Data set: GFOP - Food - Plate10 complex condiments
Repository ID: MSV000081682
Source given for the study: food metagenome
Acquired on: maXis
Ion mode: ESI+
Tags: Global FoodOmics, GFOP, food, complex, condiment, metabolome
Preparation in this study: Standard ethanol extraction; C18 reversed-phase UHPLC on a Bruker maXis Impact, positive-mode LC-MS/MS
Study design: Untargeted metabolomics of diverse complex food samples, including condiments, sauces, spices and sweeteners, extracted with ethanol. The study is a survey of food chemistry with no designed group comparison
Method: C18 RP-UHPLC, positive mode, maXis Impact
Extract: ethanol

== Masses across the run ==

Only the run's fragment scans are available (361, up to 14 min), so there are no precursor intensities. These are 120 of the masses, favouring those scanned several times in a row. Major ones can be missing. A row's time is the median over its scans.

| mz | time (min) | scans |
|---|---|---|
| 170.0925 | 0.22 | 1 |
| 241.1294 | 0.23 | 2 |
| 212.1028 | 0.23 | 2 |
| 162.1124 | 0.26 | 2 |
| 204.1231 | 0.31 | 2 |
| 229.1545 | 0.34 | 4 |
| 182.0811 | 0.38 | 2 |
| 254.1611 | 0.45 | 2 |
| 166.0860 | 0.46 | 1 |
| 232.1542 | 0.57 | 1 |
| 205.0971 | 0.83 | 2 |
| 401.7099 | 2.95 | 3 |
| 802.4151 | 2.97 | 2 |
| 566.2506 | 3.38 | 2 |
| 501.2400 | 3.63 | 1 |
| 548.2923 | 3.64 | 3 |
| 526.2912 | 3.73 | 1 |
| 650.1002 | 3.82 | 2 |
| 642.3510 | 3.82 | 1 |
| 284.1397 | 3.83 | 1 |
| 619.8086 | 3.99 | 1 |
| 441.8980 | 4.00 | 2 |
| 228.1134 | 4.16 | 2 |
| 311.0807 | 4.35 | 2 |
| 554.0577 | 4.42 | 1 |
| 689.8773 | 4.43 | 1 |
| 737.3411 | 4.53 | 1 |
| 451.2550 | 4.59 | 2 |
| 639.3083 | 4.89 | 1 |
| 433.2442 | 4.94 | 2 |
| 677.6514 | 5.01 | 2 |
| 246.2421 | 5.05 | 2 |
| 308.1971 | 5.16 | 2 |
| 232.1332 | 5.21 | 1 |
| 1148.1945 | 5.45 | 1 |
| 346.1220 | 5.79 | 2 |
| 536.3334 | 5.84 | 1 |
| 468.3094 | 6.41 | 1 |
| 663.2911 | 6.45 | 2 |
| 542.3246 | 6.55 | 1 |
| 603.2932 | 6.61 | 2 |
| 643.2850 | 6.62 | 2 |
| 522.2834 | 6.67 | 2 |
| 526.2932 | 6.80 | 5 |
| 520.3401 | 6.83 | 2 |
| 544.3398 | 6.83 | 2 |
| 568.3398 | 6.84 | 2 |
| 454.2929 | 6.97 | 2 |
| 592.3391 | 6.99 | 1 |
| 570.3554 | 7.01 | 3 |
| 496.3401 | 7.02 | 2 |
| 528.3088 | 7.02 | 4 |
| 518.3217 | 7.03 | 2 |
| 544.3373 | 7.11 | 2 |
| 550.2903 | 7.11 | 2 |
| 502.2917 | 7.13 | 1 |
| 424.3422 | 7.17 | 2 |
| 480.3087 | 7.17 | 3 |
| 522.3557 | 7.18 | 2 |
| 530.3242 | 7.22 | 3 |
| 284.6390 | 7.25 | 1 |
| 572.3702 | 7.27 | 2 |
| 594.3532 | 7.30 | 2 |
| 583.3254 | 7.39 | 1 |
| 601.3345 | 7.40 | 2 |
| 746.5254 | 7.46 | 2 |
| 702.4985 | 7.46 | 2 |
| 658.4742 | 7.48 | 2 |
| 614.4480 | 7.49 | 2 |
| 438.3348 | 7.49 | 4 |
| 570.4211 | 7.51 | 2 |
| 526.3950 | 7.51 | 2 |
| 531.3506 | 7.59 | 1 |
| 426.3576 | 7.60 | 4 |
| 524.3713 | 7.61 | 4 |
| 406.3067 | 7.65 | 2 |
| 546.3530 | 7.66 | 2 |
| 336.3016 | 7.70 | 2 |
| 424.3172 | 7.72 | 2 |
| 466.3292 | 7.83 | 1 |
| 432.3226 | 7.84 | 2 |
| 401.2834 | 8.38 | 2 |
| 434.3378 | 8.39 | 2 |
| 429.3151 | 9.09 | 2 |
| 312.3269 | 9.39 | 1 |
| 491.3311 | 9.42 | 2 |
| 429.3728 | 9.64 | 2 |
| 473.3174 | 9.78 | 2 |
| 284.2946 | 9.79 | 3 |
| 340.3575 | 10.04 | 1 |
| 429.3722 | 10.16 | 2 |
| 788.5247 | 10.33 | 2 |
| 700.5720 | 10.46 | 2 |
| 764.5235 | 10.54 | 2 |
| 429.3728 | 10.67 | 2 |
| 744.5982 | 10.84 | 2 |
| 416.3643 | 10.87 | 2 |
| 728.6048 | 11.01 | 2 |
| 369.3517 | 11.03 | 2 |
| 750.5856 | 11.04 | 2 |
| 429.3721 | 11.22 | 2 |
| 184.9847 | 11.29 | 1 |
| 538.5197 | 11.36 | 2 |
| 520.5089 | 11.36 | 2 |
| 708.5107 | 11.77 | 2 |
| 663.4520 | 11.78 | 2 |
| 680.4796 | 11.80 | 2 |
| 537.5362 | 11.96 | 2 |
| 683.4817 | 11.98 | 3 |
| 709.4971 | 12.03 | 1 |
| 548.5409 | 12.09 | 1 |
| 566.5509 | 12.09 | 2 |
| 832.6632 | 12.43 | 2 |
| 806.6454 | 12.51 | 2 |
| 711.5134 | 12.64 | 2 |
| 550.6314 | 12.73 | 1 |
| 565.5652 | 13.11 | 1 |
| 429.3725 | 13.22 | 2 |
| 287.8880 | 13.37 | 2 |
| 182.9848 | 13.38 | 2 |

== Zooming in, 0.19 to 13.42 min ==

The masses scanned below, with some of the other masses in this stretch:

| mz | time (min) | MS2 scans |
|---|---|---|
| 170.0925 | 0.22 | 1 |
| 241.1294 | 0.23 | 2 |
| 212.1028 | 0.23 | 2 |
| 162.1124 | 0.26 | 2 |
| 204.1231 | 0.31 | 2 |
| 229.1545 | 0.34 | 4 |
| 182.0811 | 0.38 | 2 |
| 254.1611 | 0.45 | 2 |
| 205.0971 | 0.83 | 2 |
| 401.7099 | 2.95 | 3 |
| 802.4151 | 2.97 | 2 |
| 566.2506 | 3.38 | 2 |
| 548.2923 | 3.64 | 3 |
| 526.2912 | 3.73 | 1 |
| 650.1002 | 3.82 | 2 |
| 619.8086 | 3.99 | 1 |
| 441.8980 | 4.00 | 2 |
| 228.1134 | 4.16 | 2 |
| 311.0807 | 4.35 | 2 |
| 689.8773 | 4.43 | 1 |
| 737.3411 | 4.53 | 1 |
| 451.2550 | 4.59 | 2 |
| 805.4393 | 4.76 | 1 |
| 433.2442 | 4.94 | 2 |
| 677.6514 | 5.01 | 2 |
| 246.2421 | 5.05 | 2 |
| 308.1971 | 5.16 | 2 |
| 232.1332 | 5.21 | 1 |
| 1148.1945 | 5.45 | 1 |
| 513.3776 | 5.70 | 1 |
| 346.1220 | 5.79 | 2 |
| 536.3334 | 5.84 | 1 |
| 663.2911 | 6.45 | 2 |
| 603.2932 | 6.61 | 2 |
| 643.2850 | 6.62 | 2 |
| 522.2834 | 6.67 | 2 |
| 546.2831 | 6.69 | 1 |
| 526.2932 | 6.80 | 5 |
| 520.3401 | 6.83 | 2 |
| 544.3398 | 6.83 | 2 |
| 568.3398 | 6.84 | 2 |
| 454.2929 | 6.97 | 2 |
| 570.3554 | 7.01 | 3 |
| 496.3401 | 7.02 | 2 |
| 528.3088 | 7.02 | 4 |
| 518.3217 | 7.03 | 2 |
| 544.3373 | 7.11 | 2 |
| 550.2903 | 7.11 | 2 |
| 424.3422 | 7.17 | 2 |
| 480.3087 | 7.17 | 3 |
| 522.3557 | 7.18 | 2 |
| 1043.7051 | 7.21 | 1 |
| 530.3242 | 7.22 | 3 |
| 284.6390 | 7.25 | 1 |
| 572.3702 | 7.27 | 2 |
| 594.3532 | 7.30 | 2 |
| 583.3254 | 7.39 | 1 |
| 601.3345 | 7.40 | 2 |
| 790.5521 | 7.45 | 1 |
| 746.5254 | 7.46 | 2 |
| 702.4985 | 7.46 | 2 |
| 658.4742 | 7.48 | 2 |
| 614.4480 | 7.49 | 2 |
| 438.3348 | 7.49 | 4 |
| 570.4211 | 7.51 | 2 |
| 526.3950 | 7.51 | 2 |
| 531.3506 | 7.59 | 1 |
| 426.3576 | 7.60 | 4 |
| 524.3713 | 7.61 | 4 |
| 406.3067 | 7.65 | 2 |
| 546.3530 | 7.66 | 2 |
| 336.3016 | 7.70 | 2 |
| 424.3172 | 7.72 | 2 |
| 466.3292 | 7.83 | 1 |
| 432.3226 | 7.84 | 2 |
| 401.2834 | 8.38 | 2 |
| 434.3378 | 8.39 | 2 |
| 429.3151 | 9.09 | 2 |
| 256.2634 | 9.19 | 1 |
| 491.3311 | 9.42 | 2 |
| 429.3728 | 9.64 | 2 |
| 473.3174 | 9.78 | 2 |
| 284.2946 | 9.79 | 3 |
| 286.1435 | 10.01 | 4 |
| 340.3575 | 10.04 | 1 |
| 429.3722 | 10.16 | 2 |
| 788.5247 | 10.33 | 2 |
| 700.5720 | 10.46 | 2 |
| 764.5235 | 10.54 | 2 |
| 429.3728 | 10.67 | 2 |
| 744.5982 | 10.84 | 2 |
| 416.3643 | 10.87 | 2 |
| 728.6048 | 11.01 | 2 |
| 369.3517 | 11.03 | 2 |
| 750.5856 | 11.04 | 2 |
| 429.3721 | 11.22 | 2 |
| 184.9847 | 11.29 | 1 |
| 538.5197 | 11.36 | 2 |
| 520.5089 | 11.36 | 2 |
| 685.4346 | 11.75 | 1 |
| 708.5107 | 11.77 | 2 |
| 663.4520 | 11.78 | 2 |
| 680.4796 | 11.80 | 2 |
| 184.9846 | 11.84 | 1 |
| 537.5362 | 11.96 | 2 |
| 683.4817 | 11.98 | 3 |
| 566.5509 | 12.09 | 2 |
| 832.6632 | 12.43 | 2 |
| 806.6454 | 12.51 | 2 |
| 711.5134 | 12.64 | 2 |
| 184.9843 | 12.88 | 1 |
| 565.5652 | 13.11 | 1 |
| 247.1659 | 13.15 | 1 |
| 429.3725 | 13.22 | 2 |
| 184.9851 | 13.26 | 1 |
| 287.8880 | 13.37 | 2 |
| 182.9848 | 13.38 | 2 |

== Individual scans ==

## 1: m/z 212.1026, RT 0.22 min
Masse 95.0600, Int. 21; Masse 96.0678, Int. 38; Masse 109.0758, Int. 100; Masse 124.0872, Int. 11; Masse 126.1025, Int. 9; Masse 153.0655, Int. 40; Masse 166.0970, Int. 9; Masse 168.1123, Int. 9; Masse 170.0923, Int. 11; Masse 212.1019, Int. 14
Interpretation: Assigned product ions: 170.0923 C7H12N3O2+, 153.0655 C7H9N2O2+, 109.0758 C6H9N2+, 95.0600 C5H7N2+. Likely N-Acetyl-3-methylhistidine, CC(=O)NC(Cc1cncn1C)C(=O)O (C9H13N3O3, [M+H]+). Likely class: Carboxylic acids and derivatives.
Structure candidates for C9H13N3O3 [M+H]+, most likely first: N-Acetyl-3-methylhistidine, CC(=O)NC(Cc1cncn1C)C(=O)O, p=78%; N-Acetyl-1-methyl-histidine, CC(=O)NC(Cc1cn(C)cn1)C(=O)O, p=3%; something else, p=19%

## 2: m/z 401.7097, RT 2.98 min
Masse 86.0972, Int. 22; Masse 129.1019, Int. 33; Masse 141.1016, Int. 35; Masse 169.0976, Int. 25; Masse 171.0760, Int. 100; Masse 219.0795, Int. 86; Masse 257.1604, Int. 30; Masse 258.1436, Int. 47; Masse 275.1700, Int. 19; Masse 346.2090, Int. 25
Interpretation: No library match. Formula: undetermined. Low-mass fragments fit 171.0760 C7H11N2O3+, 129.1019 C6H13N2O+.

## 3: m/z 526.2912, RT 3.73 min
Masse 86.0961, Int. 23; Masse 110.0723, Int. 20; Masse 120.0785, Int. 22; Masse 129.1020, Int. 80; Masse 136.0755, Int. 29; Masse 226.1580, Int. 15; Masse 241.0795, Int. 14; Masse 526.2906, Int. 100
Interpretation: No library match. Formula: undetermined. Low-mass fragments fit 136.0755 C8H10NO+, 129.1020 C6H13N2O+, 86.0961 C5H12N+. Possible markers: 136.0755 (tyrosine immonium), 86.0961 (leucine or isoleucine immonium).

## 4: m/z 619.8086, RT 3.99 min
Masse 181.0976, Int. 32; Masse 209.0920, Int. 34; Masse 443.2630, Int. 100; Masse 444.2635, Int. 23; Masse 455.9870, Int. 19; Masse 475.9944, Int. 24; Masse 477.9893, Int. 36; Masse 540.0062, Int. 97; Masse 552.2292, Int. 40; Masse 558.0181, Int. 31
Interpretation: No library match. Formula: undetermined.

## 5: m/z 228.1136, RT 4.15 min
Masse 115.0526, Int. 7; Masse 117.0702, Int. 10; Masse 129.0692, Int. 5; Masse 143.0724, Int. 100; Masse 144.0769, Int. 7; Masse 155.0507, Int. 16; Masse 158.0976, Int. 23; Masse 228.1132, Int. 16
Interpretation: Tentative composition C13H14N3O+. This spectrum alone may not be enough to confirm it.

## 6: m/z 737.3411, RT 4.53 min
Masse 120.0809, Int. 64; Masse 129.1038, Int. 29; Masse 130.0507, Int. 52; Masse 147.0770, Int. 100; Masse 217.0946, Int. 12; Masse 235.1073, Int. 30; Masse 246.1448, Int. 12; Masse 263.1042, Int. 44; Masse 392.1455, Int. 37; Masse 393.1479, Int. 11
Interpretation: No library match. Formula: undetermined. Low-mass fragments fit 120.0809 C8H10N+. Possible markers: 120.0809 (phenylalanine immonium).

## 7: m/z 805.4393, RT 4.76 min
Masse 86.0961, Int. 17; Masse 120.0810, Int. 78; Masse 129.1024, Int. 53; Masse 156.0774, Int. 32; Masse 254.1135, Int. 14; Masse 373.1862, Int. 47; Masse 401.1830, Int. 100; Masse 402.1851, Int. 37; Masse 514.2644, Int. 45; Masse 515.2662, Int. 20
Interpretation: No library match. Formula: undetermined. Low-mass fragments fit 129.1024 C6H13N2O+, 120.0810 C8H10N+, 86.0961 C5H12N+. Possible markers: 120.0810 (phenylalanine immonium), 86.0961 (leucine or isoleucine immonium).

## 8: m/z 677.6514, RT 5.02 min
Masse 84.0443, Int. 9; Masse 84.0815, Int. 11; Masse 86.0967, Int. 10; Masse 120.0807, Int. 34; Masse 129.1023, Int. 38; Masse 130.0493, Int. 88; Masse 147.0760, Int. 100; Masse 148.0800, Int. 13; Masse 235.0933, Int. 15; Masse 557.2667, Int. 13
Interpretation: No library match. Formula: undetermined. Low-mass fragments fit 147.0760 C5H11N2O3+, 130.0493 C5H8NO3+, 129.1023 C6H13N2O+, 120.0807 C8H10N+, 86.0967 C5H12N+. Possible markers: 120.0807 (phenylalanine immonium).

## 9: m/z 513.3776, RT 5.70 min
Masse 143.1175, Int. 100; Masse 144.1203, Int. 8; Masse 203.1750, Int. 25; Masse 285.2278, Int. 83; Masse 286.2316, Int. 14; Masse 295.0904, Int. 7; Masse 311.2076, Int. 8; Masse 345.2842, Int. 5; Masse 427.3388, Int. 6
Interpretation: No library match. Candidate ion formulas, none certain: C25H49N6O5+ 0.16. Low-mass fragments fit 143.1175 C7H15N2O+.

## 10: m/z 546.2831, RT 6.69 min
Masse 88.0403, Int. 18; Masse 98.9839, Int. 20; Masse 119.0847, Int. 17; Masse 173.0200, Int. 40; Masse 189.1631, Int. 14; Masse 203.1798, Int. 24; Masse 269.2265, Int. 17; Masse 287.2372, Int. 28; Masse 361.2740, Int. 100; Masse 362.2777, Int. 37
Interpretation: Assigned ions: 361.2740 C23H37O3+, 287.2372 C20H31O+, 203.1798 C15H23+, 173.0200 C3H10O6P+, 119.0847 C9H11+, 98.9839 H4O4P+. Tentatively the lipid LPS 20:4 (C26H44NO9P, [M+H]+).

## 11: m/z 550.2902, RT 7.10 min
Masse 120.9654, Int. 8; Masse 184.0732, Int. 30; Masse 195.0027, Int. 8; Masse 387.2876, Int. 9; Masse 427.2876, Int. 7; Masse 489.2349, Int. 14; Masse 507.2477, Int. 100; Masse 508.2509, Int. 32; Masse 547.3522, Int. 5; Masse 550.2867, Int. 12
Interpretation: Probably LPE 22:5, C27H46NO7P, as [M+Na]+.

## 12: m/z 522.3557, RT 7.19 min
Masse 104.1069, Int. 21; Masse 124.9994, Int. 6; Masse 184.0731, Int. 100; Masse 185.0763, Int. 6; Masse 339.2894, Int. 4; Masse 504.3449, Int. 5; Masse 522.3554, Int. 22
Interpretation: Lipid: LPC 18:1 (C26H52NO7P, [M+H]+).

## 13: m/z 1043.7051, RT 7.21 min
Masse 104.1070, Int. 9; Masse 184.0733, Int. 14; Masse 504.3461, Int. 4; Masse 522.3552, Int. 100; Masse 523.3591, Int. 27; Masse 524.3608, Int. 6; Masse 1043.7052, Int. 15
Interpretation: Appears at about the same time as scan 12, and the two masses fit one molecule, C26H52NO7P, as [M+H]+ there and [2M+H]+ here. The ion is then C52H105N2O14P2+.

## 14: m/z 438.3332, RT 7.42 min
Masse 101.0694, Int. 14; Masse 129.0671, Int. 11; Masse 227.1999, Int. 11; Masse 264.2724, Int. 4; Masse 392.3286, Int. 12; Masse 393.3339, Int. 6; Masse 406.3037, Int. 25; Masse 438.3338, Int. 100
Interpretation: Composition C24H44N3O4+; not identified further. This scan alone may not settle the call.

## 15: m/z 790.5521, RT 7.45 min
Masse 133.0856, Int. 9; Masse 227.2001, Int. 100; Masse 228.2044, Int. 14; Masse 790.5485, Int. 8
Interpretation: [M+NH4]+ of C38H76O15; probably CCCCCCCCCCCC(=O)OCCOCCOCCOCCOCCOCCOCCOCCOCCOCCOCCOCCOCCO or a near isomer. Likely class: Fatty Acyls.

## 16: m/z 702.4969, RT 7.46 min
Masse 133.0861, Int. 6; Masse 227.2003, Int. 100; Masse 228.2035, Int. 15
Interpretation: [M+NH4]+ of C34H68O13; probably CCCCCCCCCCCC(=O)OCCOCCOCCOCCOCCOCCOCCOCCOCCOCCOCCO or a near isomer. Likely class: Fatty Acyls.

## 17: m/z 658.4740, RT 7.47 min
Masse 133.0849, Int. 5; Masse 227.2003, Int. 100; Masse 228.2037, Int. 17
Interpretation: [M+NH4]+ of C32H64O12; probably CCCCCCCCCCCC(=O)OCCOCCOCCOCCOCCOCCOCCOCCOCCOCCO or a near isomer. Likely class: Fatty Acyls.

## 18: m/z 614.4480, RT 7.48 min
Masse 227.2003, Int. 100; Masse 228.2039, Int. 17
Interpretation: [M+NH4]+ of C30H60O11; probably CCCCCCCCCCCC(=O)OCCOCCOCCOCCOCCOCCOCCOCCOCCO or a near isomer. Likely class: Fatty Acyls.

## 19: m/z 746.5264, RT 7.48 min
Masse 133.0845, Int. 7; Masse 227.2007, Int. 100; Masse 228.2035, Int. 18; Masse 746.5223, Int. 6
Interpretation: [M+NH4]+ of C36H72O14; probably CCCCCCCCCCCC(=O)OCCOCCOCCOCCOCCOCCOCCOCCOCCOCCOCCOCCO or a near isomer. Likely class: Fatty Acyls.

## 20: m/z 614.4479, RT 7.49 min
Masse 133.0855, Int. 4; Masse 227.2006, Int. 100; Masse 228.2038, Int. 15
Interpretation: Assigned product ions: 227.2006 C14H27O2+, 133.0855 C6H13O3+. [M+NH4]+ of C30H60O11; probably CCCCCCCCCCCC(=O)OCCOCCOCCOCCOCCOCCOCCOCCOCCO or a near isomer. Likely class: Fatty Acyls.

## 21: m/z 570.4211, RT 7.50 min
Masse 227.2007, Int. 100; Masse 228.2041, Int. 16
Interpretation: [M+NH4]+ of C28H56O10; probably CCCCCCCCCCCC(=O)OCCOCCOCCOCCOCCOCCOCCOCCO or a near isomer. Likely class: Fatty Acyls.

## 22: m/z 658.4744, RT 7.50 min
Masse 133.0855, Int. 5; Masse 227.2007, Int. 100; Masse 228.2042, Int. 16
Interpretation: [M+NH4]+ of C32H64O12; probably CCCCCCCCCCCC(=O)OCCOCCOCCOCCOCCOCCOCCOCCOCCOCCO or a near isomer. Likely class: Fatty Acyls.

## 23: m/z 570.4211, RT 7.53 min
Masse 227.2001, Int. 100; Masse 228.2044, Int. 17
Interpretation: [M+NH4]+ of C28H56O10; probably CCCCCCCCCCCC(=O)OCCOCCOCCOCCOCCOCCOCCOCCO or a near isomer. Likely class: Fatty Acyls.

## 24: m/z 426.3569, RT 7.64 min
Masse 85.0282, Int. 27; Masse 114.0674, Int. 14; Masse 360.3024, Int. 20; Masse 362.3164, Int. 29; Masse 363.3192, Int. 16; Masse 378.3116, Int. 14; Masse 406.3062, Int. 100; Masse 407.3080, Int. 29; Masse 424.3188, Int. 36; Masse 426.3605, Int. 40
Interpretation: Composition C25H48NO4+; not identified further. Some main peaks are unassigned, so the spectrum may be mixed.

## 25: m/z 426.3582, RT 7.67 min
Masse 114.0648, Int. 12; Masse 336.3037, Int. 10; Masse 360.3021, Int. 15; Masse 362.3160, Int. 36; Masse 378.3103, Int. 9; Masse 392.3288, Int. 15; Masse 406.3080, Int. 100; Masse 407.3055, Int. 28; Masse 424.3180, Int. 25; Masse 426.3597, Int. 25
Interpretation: Composition C25H48NO4+; not identified further. Some main peaks are unassigned, so the spectrum may be mixed.

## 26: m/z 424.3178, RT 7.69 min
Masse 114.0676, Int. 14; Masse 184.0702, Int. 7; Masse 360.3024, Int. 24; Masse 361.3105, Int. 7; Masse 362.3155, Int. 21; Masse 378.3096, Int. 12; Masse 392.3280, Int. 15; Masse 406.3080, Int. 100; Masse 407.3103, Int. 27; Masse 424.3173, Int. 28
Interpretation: Tentative composition C23H42N3O4+. This ion alone may not settle the call.

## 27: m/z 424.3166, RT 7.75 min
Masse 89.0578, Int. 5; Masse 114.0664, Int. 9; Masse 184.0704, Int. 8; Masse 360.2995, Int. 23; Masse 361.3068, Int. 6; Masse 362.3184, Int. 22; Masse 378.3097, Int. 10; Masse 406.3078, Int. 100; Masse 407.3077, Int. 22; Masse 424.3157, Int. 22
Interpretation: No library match. Formula: undetermined. Precursor loses CH2O2 to 378.3097, CH2O2 + H2O to 360.2995.

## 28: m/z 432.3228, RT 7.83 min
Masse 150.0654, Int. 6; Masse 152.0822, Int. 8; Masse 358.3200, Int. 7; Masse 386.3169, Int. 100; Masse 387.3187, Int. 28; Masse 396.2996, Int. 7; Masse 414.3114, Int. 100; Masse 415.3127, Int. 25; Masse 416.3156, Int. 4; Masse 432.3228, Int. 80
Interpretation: Assigned ions: 414.3114 C25H40N3O2+, 396.2996 C25H38N3O+, 386.3169 C24H40N3O+, 358.3200 C23H40N3+, 152.0822 C7H10N3O+, 150.0654 C7H8N3O+. Tentative composition C25H42N3O3+.

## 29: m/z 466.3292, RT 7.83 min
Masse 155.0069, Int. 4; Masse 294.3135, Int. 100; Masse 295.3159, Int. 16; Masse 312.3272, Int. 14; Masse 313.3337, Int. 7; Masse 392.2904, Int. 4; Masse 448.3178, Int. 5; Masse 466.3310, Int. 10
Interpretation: Tentative composition C23H49NO6P+. This spectrum alone may not be enough to confirm it.

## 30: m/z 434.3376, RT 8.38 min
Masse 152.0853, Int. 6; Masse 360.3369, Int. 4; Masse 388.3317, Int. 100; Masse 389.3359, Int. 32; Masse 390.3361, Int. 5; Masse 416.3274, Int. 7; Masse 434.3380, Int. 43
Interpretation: Fragment formulas: 416.3274 C25H42N3O2+, 388.3317 C24H42N3O+, 360.3369 C23H42N3+. C25H44N3O3+; most likely C25H43N3O3 as [M+H]+. No structure assigned.

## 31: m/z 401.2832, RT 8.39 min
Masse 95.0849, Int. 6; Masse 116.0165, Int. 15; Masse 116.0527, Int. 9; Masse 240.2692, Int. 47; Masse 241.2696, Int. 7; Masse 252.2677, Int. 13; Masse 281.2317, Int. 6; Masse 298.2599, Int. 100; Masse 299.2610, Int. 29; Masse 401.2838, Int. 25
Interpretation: C21H41N2O3S+; most likely C21H40N2O3S as [M+H]+. No structure assigned. Likely class: Carboxylic acids and derivatives.
Structure candidates for C21H40N2O3S [M+H]+, most likely first: CCCCCCCCCCCCCCCC1NC(C(=O)NCC(=O)O)CS1 (in silico), p=18%; something else, p=82%

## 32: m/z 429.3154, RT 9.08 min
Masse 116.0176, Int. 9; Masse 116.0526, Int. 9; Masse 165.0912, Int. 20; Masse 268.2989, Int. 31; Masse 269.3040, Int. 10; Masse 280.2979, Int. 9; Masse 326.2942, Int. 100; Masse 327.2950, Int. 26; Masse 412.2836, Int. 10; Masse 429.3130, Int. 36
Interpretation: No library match. Formula: undetermined. Low-mass fragments fit 165.0912 C10H13O2+.

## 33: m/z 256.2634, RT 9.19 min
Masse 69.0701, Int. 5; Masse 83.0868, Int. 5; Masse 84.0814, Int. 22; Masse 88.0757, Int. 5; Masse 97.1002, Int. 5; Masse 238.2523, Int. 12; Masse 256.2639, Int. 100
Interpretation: C16H34NO+; most likely C16H33NO as [M+H]+. No structure assigned.

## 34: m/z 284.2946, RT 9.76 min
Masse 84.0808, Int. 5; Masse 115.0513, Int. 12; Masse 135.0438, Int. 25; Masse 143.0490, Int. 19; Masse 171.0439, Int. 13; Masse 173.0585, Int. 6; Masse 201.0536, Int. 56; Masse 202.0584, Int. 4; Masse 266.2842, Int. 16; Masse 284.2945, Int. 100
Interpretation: Composition C18H38NO+; not identified further. This scan alone may not settle the call.

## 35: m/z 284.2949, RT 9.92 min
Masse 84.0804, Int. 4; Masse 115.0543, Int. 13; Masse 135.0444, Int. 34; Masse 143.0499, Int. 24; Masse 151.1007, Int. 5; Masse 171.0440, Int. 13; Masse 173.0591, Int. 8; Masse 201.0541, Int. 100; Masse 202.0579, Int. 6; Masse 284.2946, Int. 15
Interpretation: Composition C18H38NO+; not identified further. This scan alone may not settle the call. Some main peaks are unassigned, so the spectrum may be mixed.

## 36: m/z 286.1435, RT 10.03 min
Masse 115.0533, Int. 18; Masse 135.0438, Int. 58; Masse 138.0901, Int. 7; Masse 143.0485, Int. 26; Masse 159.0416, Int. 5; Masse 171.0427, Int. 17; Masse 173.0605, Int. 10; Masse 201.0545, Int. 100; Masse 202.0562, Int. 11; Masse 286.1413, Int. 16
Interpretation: Tentative composition C17H20NO3+. This spectrum alone may not be enough to confirm it.

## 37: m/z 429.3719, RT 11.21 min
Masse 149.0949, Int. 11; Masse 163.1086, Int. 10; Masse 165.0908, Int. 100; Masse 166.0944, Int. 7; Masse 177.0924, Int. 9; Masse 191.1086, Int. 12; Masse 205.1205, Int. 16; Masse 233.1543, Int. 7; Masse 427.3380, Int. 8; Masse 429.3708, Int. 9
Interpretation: Composition C29H49O2+; not identified further. Likely class: Prenol lipids. This scan alone may not settle the call.

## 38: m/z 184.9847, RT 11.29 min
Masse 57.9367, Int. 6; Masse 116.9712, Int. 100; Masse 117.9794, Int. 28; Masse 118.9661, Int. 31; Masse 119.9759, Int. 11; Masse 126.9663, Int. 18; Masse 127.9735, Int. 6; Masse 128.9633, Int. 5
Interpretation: Reads as inorganic or metal-containing ion.

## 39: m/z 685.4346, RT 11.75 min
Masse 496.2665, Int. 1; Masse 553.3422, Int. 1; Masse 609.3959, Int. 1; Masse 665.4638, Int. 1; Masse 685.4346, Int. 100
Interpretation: Tentative composition C42H63NaO4P+. This ion alone may not settle the call.

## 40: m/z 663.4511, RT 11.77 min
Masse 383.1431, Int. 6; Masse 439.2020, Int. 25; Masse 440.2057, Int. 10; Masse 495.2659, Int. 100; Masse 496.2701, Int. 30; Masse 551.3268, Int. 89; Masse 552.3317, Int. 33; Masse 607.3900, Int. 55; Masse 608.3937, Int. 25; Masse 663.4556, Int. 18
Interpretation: [M+H]+ of Tris(2,4-di-tert-butylphenyl)phosphate (C42H63O4P); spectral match. CC(C)(C)c1ccc(OP(=O)(Oc2ccc(C(C)(C)C)cc2C(C)(C)C)Oc2ccc(C(C)(C)C)cc2C(C)(C)C)c(C(C)(C)C)c1. Belongs to Organic acids and derivatives > Organic phosphoric acids and derivatives.

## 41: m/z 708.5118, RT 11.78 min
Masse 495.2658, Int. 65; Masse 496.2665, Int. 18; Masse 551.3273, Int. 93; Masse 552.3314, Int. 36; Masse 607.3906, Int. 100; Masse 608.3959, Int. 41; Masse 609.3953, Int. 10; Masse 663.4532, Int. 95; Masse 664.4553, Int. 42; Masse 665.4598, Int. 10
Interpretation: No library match. Candidate ion formulas, none certain: C44H71NO4P+ 0.13. Precursor loses C2H7N to 663.4532.

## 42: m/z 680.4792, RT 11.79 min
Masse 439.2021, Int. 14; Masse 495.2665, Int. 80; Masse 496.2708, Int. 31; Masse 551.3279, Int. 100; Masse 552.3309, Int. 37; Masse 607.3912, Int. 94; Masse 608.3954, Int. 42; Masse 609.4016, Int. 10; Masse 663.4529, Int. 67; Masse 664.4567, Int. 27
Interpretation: Comes out with scan 40, and the two masses fit one molecule, C42H63O4P, as [M+H]+ there and [M+NH4]+ here. Likely Tris(2,4-di-tert-butylphenyl)phosphate, CC(C)(C)c1ccc(OP(=O)(Oc2ccc(C(C)(C)C)cc2C(C)(C)C)Oc2ccc(C(C)(C)C)cc2C(C)(C)C)c(C(C)(C)C)c1 (C42H63O4P, [M+NH4]+). Likely class: Organic phosphoric acids and derivatives.
Structure candidates for C42H63O4P [M+NH4]+, most likely first: Tris(2,4-di-tert-butylphenyl)phosphate, CC(C)(C)c1ccc(OP(=O)(Oc2ccc(C(C)(C)C)cc2C(C)(C)C)Oc2ccc(C(C)(C)C)cc2C(C)(C)C)c(C(C)(C)C)c1, p=84%; something else, p=16%

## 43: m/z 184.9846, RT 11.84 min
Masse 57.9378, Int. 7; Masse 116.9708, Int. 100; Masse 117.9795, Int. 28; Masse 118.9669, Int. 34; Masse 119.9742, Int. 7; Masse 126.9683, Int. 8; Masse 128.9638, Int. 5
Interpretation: Reads as inorganic or metal-containing ion.

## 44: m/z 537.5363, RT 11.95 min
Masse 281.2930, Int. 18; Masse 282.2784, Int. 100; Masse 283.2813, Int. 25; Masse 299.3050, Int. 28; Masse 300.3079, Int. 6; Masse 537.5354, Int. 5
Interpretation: [M+H]+ of C34H68N2O2; a weak lead is N-[2-(hexadecanoylamino)ethyl]hexadecanamide, CCCCCCCCCCCCCCCC(=O)NCCNC(=O)CCCCCCCCCCCCCCC or something close to it. Likely class: Fatty Acyls. This scan alone may not settle the call.

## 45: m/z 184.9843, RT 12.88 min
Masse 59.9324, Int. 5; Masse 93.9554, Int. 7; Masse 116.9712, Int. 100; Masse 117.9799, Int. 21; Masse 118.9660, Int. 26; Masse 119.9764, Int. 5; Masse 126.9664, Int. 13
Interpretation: Reads as inorganic or metal-containing ion.

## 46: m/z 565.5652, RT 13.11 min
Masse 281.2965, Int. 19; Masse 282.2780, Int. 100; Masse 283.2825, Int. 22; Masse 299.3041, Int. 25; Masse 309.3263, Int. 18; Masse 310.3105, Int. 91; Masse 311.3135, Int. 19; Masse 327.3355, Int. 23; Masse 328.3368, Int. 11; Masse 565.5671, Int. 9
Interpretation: Peaks explained: 310.3105 C20H40NO+, 282.2780 C18H36NO+. [M+H]+ of C36H72N2O2; probably N-[2-(hexadecanoylamino)ethyl]octadecanamide, CCCCCCCCCCCCCCCCCC(=O)NCCNC(=O)CCCCCCCCCCCCCCC or a near isomer. Likely class: Fatty Acyls.

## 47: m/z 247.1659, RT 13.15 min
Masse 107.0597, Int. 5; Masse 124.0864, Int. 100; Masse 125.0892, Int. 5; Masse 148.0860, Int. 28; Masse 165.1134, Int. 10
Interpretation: Tentative composition C12H19N6+.

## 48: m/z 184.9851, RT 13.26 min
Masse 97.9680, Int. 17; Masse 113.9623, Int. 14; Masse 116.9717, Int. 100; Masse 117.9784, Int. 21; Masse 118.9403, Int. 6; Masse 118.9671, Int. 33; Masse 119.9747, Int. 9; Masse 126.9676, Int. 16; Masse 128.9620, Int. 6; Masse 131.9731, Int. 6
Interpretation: Reads as inorganic or metal-containing ion.

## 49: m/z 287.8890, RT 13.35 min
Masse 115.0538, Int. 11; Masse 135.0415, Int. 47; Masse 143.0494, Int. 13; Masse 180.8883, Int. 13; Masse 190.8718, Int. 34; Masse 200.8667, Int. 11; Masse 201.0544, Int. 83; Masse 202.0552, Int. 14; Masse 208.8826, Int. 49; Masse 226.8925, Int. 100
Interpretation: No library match. Formula: undetermined.

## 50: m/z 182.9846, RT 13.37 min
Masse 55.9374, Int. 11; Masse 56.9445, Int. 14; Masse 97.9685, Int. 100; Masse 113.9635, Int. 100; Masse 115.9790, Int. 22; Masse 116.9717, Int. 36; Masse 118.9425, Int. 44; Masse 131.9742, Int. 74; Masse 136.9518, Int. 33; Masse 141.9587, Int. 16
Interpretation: Reads as inorganic or metal-containing ion.

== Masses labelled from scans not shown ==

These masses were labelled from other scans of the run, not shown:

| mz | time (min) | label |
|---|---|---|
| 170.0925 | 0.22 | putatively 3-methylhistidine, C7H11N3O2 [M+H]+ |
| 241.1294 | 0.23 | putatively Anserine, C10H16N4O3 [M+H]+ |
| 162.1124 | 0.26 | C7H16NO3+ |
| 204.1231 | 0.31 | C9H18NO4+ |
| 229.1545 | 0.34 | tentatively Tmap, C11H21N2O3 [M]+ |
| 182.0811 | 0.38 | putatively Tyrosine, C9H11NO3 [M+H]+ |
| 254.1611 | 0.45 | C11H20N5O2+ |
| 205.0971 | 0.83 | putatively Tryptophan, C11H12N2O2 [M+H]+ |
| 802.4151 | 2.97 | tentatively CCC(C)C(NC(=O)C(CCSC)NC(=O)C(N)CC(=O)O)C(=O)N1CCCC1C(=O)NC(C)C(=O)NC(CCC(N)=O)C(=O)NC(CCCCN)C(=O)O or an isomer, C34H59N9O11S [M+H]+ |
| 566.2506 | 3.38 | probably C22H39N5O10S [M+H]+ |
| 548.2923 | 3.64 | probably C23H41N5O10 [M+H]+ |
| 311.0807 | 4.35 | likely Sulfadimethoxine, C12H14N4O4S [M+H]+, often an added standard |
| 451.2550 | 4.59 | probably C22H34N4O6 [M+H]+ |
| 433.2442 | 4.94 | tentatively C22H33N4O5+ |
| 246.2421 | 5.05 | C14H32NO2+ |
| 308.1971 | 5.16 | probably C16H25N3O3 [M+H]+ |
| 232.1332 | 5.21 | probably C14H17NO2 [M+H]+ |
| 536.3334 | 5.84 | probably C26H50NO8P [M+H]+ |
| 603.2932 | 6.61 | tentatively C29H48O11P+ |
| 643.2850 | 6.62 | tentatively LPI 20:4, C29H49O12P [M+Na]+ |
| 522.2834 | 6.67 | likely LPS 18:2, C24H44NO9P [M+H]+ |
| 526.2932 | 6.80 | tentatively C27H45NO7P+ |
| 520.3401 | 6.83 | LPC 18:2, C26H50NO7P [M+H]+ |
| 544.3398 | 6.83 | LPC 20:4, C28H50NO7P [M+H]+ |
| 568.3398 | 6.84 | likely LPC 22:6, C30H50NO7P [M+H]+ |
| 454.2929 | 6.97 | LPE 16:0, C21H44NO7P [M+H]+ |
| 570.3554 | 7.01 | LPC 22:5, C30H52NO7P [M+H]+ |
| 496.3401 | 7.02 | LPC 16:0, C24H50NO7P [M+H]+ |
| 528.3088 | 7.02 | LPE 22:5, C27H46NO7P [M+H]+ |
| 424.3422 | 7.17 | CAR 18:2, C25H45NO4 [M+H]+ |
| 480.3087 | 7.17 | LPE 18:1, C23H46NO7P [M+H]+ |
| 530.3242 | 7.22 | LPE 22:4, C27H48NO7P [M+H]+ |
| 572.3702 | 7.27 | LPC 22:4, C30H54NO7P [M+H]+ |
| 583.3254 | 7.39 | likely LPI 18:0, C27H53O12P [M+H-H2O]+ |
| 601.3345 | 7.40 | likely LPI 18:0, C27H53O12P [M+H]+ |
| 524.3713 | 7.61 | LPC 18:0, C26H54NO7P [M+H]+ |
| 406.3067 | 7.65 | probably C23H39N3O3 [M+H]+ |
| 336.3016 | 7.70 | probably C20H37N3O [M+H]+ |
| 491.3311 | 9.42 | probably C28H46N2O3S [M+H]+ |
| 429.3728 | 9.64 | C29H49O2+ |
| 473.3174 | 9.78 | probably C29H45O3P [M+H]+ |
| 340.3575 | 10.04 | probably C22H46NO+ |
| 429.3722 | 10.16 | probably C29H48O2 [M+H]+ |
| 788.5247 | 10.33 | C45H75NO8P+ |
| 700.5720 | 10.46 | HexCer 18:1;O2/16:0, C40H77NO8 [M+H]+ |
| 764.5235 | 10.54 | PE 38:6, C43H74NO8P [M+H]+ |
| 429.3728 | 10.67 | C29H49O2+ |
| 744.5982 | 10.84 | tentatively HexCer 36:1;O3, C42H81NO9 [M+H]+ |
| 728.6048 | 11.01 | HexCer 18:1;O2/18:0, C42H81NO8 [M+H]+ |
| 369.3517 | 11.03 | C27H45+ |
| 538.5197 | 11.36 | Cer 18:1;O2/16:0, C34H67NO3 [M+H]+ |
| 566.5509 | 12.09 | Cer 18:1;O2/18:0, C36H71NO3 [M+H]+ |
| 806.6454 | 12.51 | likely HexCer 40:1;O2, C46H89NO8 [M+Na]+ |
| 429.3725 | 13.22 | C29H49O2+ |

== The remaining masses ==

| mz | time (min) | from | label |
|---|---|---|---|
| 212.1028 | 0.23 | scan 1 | likely N-Acetyl-3-methylhistidine, C9H13N3O3 [M+H]+ |
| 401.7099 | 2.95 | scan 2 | unknown |
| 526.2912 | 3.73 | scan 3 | unknown |
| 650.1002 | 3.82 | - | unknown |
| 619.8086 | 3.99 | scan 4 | unknown |
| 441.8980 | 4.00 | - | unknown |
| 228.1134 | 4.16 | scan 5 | tentatively C13H14N3O+ |
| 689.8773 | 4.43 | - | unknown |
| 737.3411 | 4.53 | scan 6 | unknown |
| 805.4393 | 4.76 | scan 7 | unknown |
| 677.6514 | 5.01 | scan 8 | unknown |
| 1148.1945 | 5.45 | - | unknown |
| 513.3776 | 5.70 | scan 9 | unknown |
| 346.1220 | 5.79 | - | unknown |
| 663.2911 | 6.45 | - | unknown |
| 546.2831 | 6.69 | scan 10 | tentatively LPS 20:4, C26H44NO9P [M+H]+ |
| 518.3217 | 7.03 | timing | probably [M+Na]+ of the molecule that gives 496.3401 (LPC 16:0) |
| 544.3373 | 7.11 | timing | probably [M+Na]+ of the molecule that gives 522.3557 (LPC 18:1) |
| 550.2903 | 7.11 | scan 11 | likely LPE 22:5, C27H46NO7P [M+Na]+ |
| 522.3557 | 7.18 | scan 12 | LPC 18:1, C26H52NO7P [M+H]+ |
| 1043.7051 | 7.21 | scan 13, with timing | probably [2M+H]+ of the molecule that gives 522.3557 (LPC 18:1) |
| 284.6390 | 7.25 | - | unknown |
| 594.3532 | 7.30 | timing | probably [M+Na]+ of the molecule that gives 572.3702 (LPC 22:4) |
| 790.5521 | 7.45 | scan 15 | likely CCCCCCCCCCCC(=O)OCCOCCOCCOCCOCCOCCOCCOCCOCCOCCOCCOCCOCCO or an isomer, C38H76O15 [M+NH4]+, usually a lab contaminant |
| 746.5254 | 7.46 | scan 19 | likely CCCCCCCCCCCC(=O)OCCOCCOCCOCCOCCOCCOCCOCCOCCOCCOCCOCCO or an isomer, C36H72O14 [M+NH4]+, usually a lab contaminant |
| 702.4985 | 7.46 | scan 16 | likely CCCCCCCCCCCC(=O)OCCOCCOCCOCCOCCOCCOCCOCCOCCOCCOCCO or an isomer, C34H68O13 [M+NH4]+, usually a lab contaminant |
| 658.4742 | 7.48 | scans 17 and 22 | likely CCCCCCCCCCCC(=O)OCCOCCOCCOCCOCCOCCOCCOCCOCCOCCO or an isomer, C32H64O12 [M+NH4]+, usually a lab contaminant |
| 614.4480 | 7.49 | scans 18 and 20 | likely CCCCCCCCCCCC(=O)OCCOCCOCCOCCOCCOCCOCCOCCOCCO or an isomer, C30H60O11 [M+NH4]+, usually a lab contaminant |
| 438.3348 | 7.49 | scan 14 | probably C24H44N3O4+ |
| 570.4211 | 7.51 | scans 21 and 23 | likely CCCCCCCCCCCC(=O)OCCOCCOCCOCCOCCOCCOCCOCCO or an isomer, C28H56O10 [M+NH4]+, usually a lab contaminant |
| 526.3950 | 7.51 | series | likely an ethoxylated polymer, in a series with steps of C2H4O |
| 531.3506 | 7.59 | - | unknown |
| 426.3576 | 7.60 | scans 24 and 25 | probably C25H48NO4+ (the spectrum may be mixed) |
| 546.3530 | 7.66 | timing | probably [M+Na]+ of the molecule that gives 524.3713 (LPC 18:0) |
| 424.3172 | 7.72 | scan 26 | tentatively C23H42N3O4+ |
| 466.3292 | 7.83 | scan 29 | tentatively C23H49NO6P+ |
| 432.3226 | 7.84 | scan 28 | tentatively C25H42N3O3+ |
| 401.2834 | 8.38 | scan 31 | probably C21H40N2O3S [M+H]+ |
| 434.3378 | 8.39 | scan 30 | probably C25H43N3O3 [M+H]+ |
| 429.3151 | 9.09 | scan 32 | unknown |
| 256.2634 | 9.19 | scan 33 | probably C16H33NO [M+H]+ |
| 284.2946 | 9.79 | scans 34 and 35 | probably C18H38NO+ |
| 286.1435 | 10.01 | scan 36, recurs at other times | tentatively C17H20NO3+ (perhaps background, or a peak's tail) |
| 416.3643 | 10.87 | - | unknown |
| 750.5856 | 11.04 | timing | probably [M+Na]+ of the molecule that gives 728.6048 (HexCer 18:1;O2/18:0) |
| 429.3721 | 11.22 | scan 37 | probably C29H49O2+ |
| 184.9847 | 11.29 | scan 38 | probably an inorganic or metal-containing ion |
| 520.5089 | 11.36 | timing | probably [M+H-H2O]+ of the molecule that gives 538.5197 (Cer 18:1;O2/16:0) |
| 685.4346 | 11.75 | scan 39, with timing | probably [M+Na]+ of the molecule that gives 663.4520 (putatively Tris(2,4-di-tert-butylphenyl)phosphate), usually a lab contaminant |
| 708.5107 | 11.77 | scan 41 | unknown |
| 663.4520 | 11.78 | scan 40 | putatively Tris(2,4-di-tert-butylphenyl)phosphate, C42H63O4P [M+H]+, usually a lab contaminant |
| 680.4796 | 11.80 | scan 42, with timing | probably [M+NH4]+ of the molecule that gives 663.4520 (putatively Tris(2,4-di-tert-butylphenyl)phosphate), usually a lab contaminant |
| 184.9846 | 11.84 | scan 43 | probably an inorganic or metal-containing ion |
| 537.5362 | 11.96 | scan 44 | tentatively N-[2-(hexadecanoylamino)ethyl]hexadecanamide or an isomer, C34H68N2O2 [M+H]+, usually a lab contaminant |
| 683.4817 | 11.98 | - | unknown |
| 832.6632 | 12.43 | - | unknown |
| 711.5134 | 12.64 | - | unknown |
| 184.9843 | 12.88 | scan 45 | probably an inorganic or metal-containing ion |
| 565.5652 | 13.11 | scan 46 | likely N-[2-(hexadecanoylamino)ethyl]octadecanamide or an isomer, C36H72N2O2 [M+H]+, usually a lab contaminant |
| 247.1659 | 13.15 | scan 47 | tentatively C12H19N6+ |
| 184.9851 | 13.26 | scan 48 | probably an inorganic or metal-containing ion |
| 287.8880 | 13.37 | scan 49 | unknown |
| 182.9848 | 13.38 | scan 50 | probably an inorganic or metal-containing ion |

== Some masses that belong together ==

- At 7.02 min, 2 masses probably come from one molecule, LPC 16:0 (C24H50NO7P): 496.3401 [M+H]+ and 518.3217 [M+Na]+.
- At 7.18 min, 3 masses probably come from one molecule, LPC 18:1 (C26H52NO7P): 522.3557 [M+H]+, 544.3373 [M+Na]+ and 1043.7051 [2M+H]+.
- At 7.27 min, 2 masses probably come from one molecule, LPC 22:4 (C30H54NO7P): 572.3702 [M+H]+ and 594.3532 [M+Na]+.
- At 7.61 min, 2 masses probably come from one molecule, LPC 18:0 (C26H54NO7P): 524.3713 [M+H]+ and 546.3530 [M+Na]+.
- At 11.01 min, 2 masses probably come from one molecule, HexCer 18:1;O2/18:0 (C42H81NO8): 728.6048 [M+H]+ and 750.5856 [M+Na]+.
- At 11.36 min, 2 masses probably come from one molecule, Cer 18:1;O2/16:0 (C34H67NO3): 538.5197 [M+H]+ and 520.5089 [M+H-H2O]+.
- At 11.78 min, 3 masses probably come from one molecule, putatively Tris(2,4-di-tert-butylphenyl)phosphate (C42H63O4P), usually a lab contaminant: 663.4520 [M+H]+, 685.4346 [M+Na]+ and 680.4796 [M+NH4]+.